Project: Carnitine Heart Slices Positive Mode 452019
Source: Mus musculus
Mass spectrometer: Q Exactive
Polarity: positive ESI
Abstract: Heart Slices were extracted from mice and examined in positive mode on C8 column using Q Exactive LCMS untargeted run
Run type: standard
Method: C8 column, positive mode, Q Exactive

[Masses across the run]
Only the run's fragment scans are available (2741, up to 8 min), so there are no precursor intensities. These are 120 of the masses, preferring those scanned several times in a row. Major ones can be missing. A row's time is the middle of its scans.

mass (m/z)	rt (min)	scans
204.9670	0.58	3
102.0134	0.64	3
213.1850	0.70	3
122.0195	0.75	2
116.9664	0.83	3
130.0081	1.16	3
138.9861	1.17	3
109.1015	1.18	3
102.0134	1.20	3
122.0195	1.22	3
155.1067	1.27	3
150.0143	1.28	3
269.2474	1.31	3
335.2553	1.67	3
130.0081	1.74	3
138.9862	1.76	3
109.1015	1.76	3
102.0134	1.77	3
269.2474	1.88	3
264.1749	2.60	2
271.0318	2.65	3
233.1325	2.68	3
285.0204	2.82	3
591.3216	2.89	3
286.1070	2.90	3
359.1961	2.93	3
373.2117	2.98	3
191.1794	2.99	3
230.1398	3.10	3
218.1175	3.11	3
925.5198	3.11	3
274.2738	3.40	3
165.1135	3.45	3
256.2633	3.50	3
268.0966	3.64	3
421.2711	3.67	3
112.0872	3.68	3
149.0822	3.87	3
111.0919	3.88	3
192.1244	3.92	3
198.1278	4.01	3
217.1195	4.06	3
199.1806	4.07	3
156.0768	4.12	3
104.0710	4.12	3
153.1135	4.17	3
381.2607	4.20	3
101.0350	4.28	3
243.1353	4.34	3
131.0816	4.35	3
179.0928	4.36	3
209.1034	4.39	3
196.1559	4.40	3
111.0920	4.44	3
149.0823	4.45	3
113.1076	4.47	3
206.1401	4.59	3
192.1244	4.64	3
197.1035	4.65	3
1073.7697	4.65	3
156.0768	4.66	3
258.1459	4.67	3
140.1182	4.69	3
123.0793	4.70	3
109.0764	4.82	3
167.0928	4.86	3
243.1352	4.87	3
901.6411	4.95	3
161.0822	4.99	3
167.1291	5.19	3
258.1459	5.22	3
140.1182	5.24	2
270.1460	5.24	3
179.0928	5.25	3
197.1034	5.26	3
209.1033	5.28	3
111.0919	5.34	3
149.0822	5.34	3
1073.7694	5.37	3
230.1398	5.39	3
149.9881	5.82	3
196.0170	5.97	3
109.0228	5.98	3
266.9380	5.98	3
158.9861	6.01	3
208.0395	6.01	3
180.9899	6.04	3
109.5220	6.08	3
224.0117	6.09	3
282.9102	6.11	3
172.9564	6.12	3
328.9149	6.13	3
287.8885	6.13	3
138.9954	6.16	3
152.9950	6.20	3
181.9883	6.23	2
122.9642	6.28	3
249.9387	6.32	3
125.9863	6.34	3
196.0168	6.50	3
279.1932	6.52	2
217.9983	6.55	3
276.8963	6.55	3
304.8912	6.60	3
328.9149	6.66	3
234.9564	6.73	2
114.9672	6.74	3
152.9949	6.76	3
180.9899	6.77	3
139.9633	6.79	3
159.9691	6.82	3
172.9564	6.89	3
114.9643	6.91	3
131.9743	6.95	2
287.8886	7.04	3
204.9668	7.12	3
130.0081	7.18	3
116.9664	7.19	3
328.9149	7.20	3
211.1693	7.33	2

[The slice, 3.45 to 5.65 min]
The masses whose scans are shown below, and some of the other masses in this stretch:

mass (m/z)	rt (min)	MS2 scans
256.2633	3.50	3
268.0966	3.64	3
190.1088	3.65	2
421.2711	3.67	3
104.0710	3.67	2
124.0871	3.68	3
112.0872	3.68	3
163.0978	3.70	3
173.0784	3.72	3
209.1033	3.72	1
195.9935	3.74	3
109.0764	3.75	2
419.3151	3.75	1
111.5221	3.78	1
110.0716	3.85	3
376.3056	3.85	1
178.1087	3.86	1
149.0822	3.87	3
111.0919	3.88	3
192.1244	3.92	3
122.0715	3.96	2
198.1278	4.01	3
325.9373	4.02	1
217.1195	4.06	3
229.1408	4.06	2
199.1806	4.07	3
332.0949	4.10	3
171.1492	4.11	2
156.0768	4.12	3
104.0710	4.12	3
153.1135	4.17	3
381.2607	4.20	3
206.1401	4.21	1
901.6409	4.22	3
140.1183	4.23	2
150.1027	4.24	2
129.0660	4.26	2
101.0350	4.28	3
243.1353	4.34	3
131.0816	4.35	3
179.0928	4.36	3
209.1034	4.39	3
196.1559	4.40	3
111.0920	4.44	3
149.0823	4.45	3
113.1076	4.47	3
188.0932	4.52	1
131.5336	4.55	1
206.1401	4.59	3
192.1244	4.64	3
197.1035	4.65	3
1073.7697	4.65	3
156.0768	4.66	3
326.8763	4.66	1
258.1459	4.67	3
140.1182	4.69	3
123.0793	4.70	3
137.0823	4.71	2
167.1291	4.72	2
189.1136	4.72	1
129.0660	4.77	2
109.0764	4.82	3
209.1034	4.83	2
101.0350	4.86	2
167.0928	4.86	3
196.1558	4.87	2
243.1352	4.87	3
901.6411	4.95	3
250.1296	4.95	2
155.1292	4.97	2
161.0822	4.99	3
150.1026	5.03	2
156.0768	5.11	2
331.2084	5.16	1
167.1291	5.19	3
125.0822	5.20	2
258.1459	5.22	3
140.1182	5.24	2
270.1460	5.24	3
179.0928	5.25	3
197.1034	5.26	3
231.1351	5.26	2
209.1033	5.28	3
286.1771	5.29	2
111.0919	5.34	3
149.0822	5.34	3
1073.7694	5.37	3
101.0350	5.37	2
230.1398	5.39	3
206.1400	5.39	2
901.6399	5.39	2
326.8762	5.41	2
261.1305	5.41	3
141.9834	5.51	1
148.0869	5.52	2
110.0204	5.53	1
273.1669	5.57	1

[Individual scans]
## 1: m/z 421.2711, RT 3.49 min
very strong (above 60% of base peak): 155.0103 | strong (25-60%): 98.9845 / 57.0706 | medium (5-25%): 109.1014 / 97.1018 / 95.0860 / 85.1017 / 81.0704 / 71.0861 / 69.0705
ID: Ion formula probably C21H42O6P+. Confidence 0.74.
Peaks:
- 57.0706 C4H9+
- 69.0705 C5H9+
- 71.0861 C5H11+
- 81.0704 C6H9+
- 85.1017 C6H13+
- 95.0860 C7H11+
- 97.1018 C7H13+
- 98.9845 H4O4P+
- 109.1014 C8H13+
- 155.0103 C3H8O5P+
Possible structures for C21H41O6P [M+H]+ (probability):
- CPA(18:0/0:0), CCCCCCCCCCCCCCCCCC(=O)OCC1COP(=O)(O)O1 0.41
- other 0.59

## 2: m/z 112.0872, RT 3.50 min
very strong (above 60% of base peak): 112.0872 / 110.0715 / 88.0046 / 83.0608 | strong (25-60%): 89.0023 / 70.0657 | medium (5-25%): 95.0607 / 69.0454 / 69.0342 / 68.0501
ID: C5H10N3+; most likely C5H9N3 as [M+H]+. No structure assigned.

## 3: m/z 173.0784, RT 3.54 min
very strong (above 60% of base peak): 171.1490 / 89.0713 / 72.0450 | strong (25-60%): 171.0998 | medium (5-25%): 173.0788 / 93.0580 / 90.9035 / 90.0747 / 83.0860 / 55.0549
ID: No annotation.

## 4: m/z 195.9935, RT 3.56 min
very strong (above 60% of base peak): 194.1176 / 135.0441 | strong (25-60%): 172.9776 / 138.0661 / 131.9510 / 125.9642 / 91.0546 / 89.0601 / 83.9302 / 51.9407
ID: Likely inorganic or metal-containing ion. Confidence 0.80.

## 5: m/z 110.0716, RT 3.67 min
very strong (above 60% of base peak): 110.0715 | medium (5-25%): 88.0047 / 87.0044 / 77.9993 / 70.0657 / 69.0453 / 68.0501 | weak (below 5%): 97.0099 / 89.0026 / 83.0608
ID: The ion is C5H8N3+. Confidence 1.00.
Peaks:
- 68.0501 C4H6N+ loss of CH2N2
- 69.0453 C3H5N2+ loss of C2H3N
- 70.0657 C4H8N+ loss of CN2
- 83.0608 C4H7N2+ loss of HCN
- 110.0715 C5H8N3+ (precursor)

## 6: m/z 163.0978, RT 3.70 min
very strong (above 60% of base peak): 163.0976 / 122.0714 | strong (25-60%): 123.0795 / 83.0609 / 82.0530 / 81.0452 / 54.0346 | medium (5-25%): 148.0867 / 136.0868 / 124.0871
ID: The ion is C8H11N4+. Confidence 1.00.
Peaks:
- 54.0346 C3H4N+
- 81.0452 C4H5N2+ loss of C4H6N2
- 83.0609 C4H7N2+ loss of C4H4N2
- 122.0714 C6H8N3+ loss of C2H3N
- 123.0795 C6H9N3+•
- 124.0871 C6H10N3+ loss of C2HN
- 136.0868 C7H10N3+ loss of HCN
- 163.0976 C8H11N4+ (precursor)

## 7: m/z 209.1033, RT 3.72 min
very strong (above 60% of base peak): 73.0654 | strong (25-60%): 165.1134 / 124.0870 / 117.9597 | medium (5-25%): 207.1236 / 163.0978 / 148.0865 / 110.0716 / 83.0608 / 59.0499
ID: Ion formula probably C9H13N4O2+. This spectrum alone may not be enough to confirm it. Confidence 0.73.
Peaks:
- 59.0499 C3H7O+
- 73.0654 C4H9O+
- 83.0608 C4H7N2+
- 110.0716 C5H8N3+ loss of C4H5NO2
- 124.0870 C6H10N3+ loss of C3H3NO2
- 148.0865 C8H10N3+ loss of CH3NO2
- 163.0978 C8H11N4+ loss of CH2O2
- 165.1134 C8H13N4+ loss of CO2

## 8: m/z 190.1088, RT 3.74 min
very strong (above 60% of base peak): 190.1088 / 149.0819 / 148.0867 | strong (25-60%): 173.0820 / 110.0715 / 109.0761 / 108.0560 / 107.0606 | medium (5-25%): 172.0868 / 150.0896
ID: The ion is C9H12N5+. Confidence 0.97.
Peaks:
- 107.0606 C6H7N2+ loss of C3H5N3
- 108.0560 C5H6N3+ loss of C4H6N2
- 109.0761 C6H9N2+ loss of C3H3N3
- 110.0715 C5H8N3+ loss of C4H4N2
- 148.0867 C8H10N3+ loss of CH2N2
- 149.0819 C7H9N4+ loss of C2H3N
- 150.0896 C7H10N4+•
- 173.0820 C9H9N4+ loss of NH3
- 190.1088 C9H12N5+ (precursor)

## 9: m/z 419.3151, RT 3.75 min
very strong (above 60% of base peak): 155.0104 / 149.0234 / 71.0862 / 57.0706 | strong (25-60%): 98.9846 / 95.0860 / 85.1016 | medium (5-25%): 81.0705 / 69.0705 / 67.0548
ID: C26H43O4+; most likely C26H42O4 as [M+H]+. No structure assigned. Confidence 0.78.
Peaks:
- 57.0706 C4H9+
- 67.0548 C5H7+
- 69.0705 C5H9+
- 71.0862 C5H11+
- 81.0705 C6H9+
- 85.1016 C6H13+
- 95.0860 C7H11+
- 149.0234 C8H5O3+
Possible structures for C26H42O4 [M+H]+ (probability):
- Maxacalcitol, C=C1C(=CC=C2CCCC3(C)C2CCC3C(C)OCCC(C)(C)O)CC(O)CC1O 0.36
- Diisononyl phthalate, CC(C)CCCCCCOC(=O)c1ccccc1C(=O)OCCCCCCC(C)C 0.06
- other 0.58

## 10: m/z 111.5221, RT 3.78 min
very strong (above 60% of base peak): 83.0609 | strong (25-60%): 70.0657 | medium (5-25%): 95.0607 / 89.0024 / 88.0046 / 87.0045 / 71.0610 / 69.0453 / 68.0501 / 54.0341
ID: No confident match or formula.

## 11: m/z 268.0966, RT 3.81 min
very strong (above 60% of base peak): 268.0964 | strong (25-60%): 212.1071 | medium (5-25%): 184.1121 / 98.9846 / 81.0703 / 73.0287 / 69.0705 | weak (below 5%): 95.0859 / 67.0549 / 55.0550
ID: Ion formula probably C16H14NO3+. May be an in-source fragment. Confidence 0.88.
Peaks:
- 55.0550 C4H7+
- 67.0549 C5H7+
- 73.0287 C3H5O2+
- 81.0703 C6H9+
- 184.1121 C13H14N+ loss of C3O3
- 212.1071 C14H14NO+ loss of C2O2
- 268.0964 C16H14NO3+ (precursor)

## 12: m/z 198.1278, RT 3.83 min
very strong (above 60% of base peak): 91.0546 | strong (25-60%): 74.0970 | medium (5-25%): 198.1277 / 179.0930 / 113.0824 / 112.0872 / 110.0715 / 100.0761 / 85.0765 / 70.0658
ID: The ion is C14H16N+. Confidence 1.00.
Peaks:
- 70.0658 C4H8N+
- 91.0546 C7H7+
- 198.1277 C14H16N+ (precursor)

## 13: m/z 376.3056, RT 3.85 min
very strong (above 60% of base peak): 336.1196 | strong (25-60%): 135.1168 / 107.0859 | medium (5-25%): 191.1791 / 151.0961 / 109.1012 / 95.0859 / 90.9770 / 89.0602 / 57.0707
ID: C20H42NO5+; most likely C20H38O5 as [M+NH4]+. No structure assigned. Confidence 0.75.
Peaks:
- 57.0707 C4H9+
- 95.0859 C7H11+
- 107.0859 C8H11+
- 109.1012 C8H13+
- 135.1168 C10H15+
- 151.0961 C6H15O4+
- 191.1791 C14H23+

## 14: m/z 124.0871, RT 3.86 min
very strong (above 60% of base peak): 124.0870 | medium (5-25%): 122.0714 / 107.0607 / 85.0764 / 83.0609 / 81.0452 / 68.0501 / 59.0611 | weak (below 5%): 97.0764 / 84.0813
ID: The ion is C6H10N3+. Confidence 0.98.
Peaks:
- 59.0611 C2H7N2+ loss of C4H3N
- 68.0501 C4H6N+ loss of C2H4N2
- 81.0452 C4H5N2+ loss of C2H5N
- 83.0609 C4H7N2+ loss of C2H3N
- 84.0813 C5H10N+ loss of CN2
- 85.0764 C4H9N2+ loss of C2HN
- 97.0764 C5H9N2+ loss of HCN
- 107.0607 C6H7N2+ loss of NH3
- 124.0870 C6H10N3+ (precursor)

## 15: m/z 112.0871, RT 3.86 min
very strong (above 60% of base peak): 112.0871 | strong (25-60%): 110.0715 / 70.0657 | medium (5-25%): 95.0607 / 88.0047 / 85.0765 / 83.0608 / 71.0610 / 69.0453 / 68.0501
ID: C5H10N3+; most likely C5H9N3 as [M+H]+. No structure assigned. Confidence 0.90.
Peaks:
- 68.0501 C4H6N+ loss of CH4N2
- 69.0453 C3H5N2+ loss of C2H5N
- 70.0657 C4H8N+ loss of CH2N2
- 71.0610 C3H7N2+ loss of C2H3N
- 83.0608 C4H7N2+ loss of CH3N
- 85.0765 C4H9N2+ loss of HCN
- 95.0607 C5H7N2+ loss of NH3
- 112.0871 C5H10N3+ (precursor)

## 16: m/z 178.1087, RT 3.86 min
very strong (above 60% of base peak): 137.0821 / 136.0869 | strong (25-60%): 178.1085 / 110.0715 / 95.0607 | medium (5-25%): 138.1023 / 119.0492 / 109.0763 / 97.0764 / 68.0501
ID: The ion is C8H12N5+. Confidence 1.00.
Peaks:
- 68.0501 C4H6N+
- 95.0607 C5H7N2+ loss of C3H5N3
- 97.0764 C5H9N2+ loss of C3H3N3
- 109.0763 C6H9N2+ loss of C2H3N3
- 110.0715 C5H8N3+ loss of C3H4N2
- 136.0869 C7H10N3+ loss of CH2N2
- 137.0821 C6H9N4+ loss of C2H3N
- 138.1023 C7H12N3+ loss of CN2
- 178.1085 C8H12N5+ (precursor)

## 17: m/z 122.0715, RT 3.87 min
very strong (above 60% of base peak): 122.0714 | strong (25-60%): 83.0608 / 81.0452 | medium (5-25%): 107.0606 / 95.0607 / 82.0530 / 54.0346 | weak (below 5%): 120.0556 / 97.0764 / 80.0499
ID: The ion is C6H8N3+. Confidence 0.99.
Peaks:
- 54.0346 C3H4N+ loss of C3H4N2
- 80.0499 C5H6N+ loss of CH2N2
- 81.0452 C4H5N2+ loss of C2H3N
- 83.0608 C4H7N2+ loss of C2HN
- 95.0607 C5H7N2+ loss of HCN
- 122.0714 C6H8N3+ (precursor)

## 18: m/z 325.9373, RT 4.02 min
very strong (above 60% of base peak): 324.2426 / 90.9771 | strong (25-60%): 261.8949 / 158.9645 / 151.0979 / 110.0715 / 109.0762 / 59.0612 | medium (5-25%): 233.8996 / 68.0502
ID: Small ions: 110.0715 C5H8N3+, 109.0762 C6H9N2+.

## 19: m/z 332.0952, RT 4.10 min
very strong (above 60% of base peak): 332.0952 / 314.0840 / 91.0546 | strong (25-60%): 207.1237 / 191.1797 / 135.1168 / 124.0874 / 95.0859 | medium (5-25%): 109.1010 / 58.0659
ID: Ion formula probably C11H19NNaO9+. This spectrum alone may not be enough to confirm it. Confidence 0.61.
Peaks:
- 58.0659 C3H8N+
- 91.0546 C7H7+
- 95.0859 C7H11+
- 109.1010 C8H13+
- 207.1237 C9H19O5+
- 314.0840 C11H17NNaO8+ loss of H2O
- 332.0952 C11H19NNaO9+ (precursor)
Possible structures for C11H19NO9 [M+Na]+ (probability):
- N-acetylneuraminate, CC(=O)NC1C(O)CC(O)(C(=O)O)OC1C(O)C(O)CO 0.20
- CC(O)C(O)C1OC(O)(C(=O)O)CC(O)C1NC(=O)CO 0.03
- other 0.77

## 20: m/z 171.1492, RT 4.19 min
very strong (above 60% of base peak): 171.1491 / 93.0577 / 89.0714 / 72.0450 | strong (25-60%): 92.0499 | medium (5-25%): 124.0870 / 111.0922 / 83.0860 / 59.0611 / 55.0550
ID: C9H19N2O+; most likely C9H18N2O as [M+H]+. No structure assigned. Confidence 0.88.
Peaks:
- 55.0550 C4H7+
- 59.0611 C2H7N2+
- 72.0450 C3H6NO+ loss of C6H13N
- 83.0860 C6H11+ loss of C3H8N2O
- 89.0714 C3H9N2O+ loss of C6H10
- 92.0499 C6H6N+
- 93.0577 C6H7N+•
- 111.0922 C6H11N2+ loss of C3H8O
Possible structures for C9H18N2O [M+H]+ (probability):
- 3-Cyclohexyl-1,1-dimethylurea, CN(C)C(=O)NC1CCCCC1 0.35
- other 0.65

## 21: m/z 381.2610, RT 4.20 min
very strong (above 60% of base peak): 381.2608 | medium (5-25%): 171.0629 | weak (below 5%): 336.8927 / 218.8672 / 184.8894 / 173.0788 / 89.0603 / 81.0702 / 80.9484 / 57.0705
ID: Ion formula probably C20H38NaO5+. Confidence 0.51.
Peaks:
- 57.0705 C4H9+
- 81.0702 C6H9+
- 171.0629 C6H12NaO4+
- 173.0788 C6H14NaO4+
- 381.2608 C20H38NaO5+ (precursor)

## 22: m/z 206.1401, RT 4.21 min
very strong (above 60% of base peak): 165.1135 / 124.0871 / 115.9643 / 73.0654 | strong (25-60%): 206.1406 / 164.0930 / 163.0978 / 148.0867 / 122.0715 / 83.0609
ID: The ion is C10H16N5+. A better scan would help confirm this. Confidence 0.94.
Peaks:
- 83.0609 C4H7N2+
- 122.0715 C6H8N3+ loss of C4H8N2
- 124.0871 C6H10N3+ loss of C4H6N2
- 148.0867 C8H10N3+ loss of C2H6N2
- 163.0978 C8H11N4+ loss of C2H5N
- 164.0930 C7H10N5+ loss of C3H6
- 165.1135 C8H13N4+ loss of C2H3N
- 206.1406 C10H16N5+ (precursor)

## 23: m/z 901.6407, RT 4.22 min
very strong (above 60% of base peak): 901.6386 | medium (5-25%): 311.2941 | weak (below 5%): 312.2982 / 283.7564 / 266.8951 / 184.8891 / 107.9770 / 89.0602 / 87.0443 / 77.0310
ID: Small ions: 89.0602 C4H9O2+, 87.0443 C4H7O2+.

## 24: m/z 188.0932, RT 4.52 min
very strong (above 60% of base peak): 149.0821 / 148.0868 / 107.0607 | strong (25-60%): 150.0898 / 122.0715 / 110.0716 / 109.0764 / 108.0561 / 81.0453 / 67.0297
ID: Ion formula probably C9H10N5+. This spectrum alone may not be enough to confirm it. Confidence 0.76.
Peaks:
- 67.0297 C3H3N2+
- 81.0453 C4H5N2+
- 107.0607 C6H7N2+ loss of C3H3N3
- 108.0561 C5H6N3+ loss of C4H4N2
- 110.0716 C5H8N3+ loss of C4H2N2
- 122.0715 C6H8N3+ loss of C3H2N2
- 148.0868 C8H10N3+ loss of CN2
- 149.0821 C7H9N4+ loss of C2HN

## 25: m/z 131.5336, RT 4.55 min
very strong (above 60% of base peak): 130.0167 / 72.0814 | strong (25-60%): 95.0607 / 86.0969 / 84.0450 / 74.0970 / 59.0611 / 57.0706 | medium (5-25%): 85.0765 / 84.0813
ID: Unknown.

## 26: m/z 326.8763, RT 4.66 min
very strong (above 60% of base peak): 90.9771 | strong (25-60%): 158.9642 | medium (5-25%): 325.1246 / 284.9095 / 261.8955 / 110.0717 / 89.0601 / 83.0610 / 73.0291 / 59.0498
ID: Small ions: 110.0717 C5H8N3+, 89.0601 C4H9O2+.

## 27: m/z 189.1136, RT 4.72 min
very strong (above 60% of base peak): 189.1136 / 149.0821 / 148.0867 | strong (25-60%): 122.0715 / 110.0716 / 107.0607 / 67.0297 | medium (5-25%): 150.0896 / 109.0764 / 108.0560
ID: The ion is C10H13N4+. A better scan would help confirm this. Confidence 0.90.
Peaks:
- 67.0297 C3H3N2+
- 107.0607 C6H7N2+ loss of C4H6N2
- 108.0560 C5H6N3+ loss of C5H7N
- 109.0764 C6H9N2+ loss of C4H4N2
- 110.0716 C5H8N3+ loss of C5H5N
- 122.0715 C6H8N3+ loss of C4H5N
- 148.0867 C8H10N3+ loss of C2H3N
- 149.0821 C7H9N4+ loss of C3H4
- 189.1136 C10H13N4+ (precursor)

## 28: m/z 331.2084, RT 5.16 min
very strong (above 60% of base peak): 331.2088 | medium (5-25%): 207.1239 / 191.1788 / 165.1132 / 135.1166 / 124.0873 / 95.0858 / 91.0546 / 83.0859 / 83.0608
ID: Tentative formulas, best first: C13H27N6O4+ 0.18. Small ions: 165.1132 C8H13N4+, 135.1166 C10H15+, 124.0873 C6H10N3+, 95.0858 C7H11+, 91.0546 C7H7+, 83.0859 C6H11+, 83.0608 C4H7N2+.

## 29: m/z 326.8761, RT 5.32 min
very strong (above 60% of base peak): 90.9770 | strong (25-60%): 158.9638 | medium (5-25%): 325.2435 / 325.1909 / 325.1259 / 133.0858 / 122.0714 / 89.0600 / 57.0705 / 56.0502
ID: Likely inorganic or metal-containing ion. A better scan would help confirm this. Confidence 0.78.

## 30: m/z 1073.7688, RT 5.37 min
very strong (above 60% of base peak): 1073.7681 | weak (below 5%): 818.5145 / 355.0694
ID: Likely siloxane background ion. A better scan would help confirm this. Confidence 0.93.

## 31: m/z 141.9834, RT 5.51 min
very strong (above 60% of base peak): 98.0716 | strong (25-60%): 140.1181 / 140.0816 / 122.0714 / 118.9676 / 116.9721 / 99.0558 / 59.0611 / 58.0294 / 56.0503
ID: No annotation.

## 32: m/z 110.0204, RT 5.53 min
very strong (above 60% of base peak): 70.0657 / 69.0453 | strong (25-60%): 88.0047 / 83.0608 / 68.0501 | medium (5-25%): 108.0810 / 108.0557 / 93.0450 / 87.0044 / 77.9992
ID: Unknown.

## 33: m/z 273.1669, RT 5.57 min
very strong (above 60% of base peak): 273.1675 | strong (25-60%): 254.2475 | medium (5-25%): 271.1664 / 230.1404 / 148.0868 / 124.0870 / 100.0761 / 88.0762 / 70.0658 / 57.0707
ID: Small ions: 148.0868 C8H10N3+, 124.0870 C6H10N3+.

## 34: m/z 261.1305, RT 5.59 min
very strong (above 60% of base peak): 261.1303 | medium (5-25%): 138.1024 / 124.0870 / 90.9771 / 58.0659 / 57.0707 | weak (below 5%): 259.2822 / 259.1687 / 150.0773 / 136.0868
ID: Ion formula probably C10H22NaO6+. Another ion of the same compound would help confirm this.

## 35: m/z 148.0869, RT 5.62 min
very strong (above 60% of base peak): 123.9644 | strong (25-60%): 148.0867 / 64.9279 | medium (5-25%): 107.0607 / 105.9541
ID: Ion formula probably C8H10N3+. Much of the strong signal is not assigned to this ion.

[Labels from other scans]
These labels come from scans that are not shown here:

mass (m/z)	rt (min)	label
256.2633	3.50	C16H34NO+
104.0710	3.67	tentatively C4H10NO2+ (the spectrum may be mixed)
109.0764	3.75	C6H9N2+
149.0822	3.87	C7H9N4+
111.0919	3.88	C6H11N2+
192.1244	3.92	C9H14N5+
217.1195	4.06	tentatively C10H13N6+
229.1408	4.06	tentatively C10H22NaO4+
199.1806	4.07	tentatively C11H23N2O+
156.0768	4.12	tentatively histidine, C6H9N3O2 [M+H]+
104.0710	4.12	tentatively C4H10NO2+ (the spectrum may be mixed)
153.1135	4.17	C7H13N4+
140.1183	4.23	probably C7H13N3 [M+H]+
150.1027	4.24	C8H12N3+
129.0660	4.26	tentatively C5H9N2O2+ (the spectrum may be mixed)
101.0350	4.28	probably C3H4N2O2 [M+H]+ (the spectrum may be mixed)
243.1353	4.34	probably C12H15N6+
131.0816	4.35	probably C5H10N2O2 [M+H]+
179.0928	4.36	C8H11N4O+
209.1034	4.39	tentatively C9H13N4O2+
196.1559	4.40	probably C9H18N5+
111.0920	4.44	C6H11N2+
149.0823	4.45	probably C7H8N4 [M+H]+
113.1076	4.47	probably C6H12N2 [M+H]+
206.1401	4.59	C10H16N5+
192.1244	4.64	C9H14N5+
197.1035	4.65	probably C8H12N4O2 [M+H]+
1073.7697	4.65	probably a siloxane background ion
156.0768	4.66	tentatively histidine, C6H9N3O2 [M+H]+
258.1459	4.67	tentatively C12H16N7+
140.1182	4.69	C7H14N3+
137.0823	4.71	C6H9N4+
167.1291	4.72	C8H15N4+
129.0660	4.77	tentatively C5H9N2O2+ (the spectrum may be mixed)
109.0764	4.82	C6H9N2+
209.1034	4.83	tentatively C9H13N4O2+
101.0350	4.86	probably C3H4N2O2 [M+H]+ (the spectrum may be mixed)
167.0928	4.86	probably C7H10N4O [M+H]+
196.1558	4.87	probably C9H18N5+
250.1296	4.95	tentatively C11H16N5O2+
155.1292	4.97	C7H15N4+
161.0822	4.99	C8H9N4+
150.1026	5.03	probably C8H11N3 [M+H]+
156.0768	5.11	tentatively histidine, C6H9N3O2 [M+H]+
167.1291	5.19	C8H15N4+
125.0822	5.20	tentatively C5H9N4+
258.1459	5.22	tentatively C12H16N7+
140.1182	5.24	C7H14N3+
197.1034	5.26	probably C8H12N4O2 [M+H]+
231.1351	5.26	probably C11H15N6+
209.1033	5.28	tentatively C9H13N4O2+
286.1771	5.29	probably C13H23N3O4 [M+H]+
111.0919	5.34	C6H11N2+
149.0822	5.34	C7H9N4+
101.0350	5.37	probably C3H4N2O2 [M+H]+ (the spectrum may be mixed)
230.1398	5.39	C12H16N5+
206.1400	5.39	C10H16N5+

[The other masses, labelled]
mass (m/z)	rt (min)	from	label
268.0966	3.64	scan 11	tentatively C16H14NO3+
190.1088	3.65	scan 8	C9H12N5+
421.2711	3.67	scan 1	tentatively C21H42O6P+
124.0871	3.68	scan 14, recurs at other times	C6H10N3+ (perhaps background, or a peak's tail)
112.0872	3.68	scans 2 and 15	probably C5H9N3 [M+H]+
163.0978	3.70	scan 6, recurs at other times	C8H11N4+ (perhaps background, or a peak's tail)
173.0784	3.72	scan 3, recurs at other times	unlabelled (perhaps background, or a peak's tail)
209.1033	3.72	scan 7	tentatively C9H13N4O2+
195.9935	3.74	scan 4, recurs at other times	probably an inorganic or metal-containing ion (perhaps background, or a peak's tail)
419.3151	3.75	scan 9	probably C26H42O4 [M+H]+
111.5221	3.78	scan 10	unlabelled
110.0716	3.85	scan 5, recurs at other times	C5H8N3+ (perhaps background, or a peak's tail)
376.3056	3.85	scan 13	probably C20H38O5 [M+NH4]+
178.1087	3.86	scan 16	C8H12N5+
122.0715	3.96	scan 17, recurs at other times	C6H8N3+ (perhaps background, or a peak's tail)
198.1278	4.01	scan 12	C14H16N+
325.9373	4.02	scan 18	unlabelled
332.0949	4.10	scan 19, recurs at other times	tentatively C11H19NNaO9+ (perhaps background, or a peak's tail)
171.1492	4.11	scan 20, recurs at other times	probably C9H18N2O [M+H]+ (perhaps background, or a peak's tail)
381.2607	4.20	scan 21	tentatively C20H38NaO5+
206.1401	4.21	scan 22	probably C10H16N5+
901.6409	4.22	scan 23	unlabelled
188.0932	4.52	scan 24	tentatively C9H10N5+
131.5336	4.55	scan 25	unlabelled
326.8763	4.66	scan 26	unlabelled
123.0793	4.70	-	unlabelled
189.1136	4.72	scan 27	probably C10H13N4+
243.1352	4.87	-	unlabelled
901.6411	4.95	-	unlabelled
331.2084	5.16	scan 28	unlabelled
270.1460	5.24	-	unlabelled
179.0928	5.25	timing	probably [M+H-H2O]+ of the molecule that gives 197.1034 (C8H12N4O2)
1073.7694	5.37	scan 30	probably a siloxane background ion
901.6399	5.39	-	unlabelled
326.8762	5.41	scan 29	probably an inorganic or metal-containing ion
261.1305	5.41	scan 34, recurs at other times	tentatively C10H22NaO6+ (perhaps background, or a peak's tail)
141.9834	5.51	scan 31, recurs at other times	unlabelled (perhaps background, or a peak's tail)
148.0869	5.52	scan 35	tentatively C8H10N3+ (the spectrum may be mixed)
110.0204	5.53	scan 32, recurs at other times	unlabelled (perhaps background, or a peak's tail)
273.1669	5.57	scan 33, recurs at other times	unlabelled (perhaps background, or a peak's tail)

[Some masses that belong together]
- At 5.26 min, 2 masses probably come from one molecule, C8H12N4O2: 197.1034 [M+H]+ and 179.0928 [M+H-H2O]+.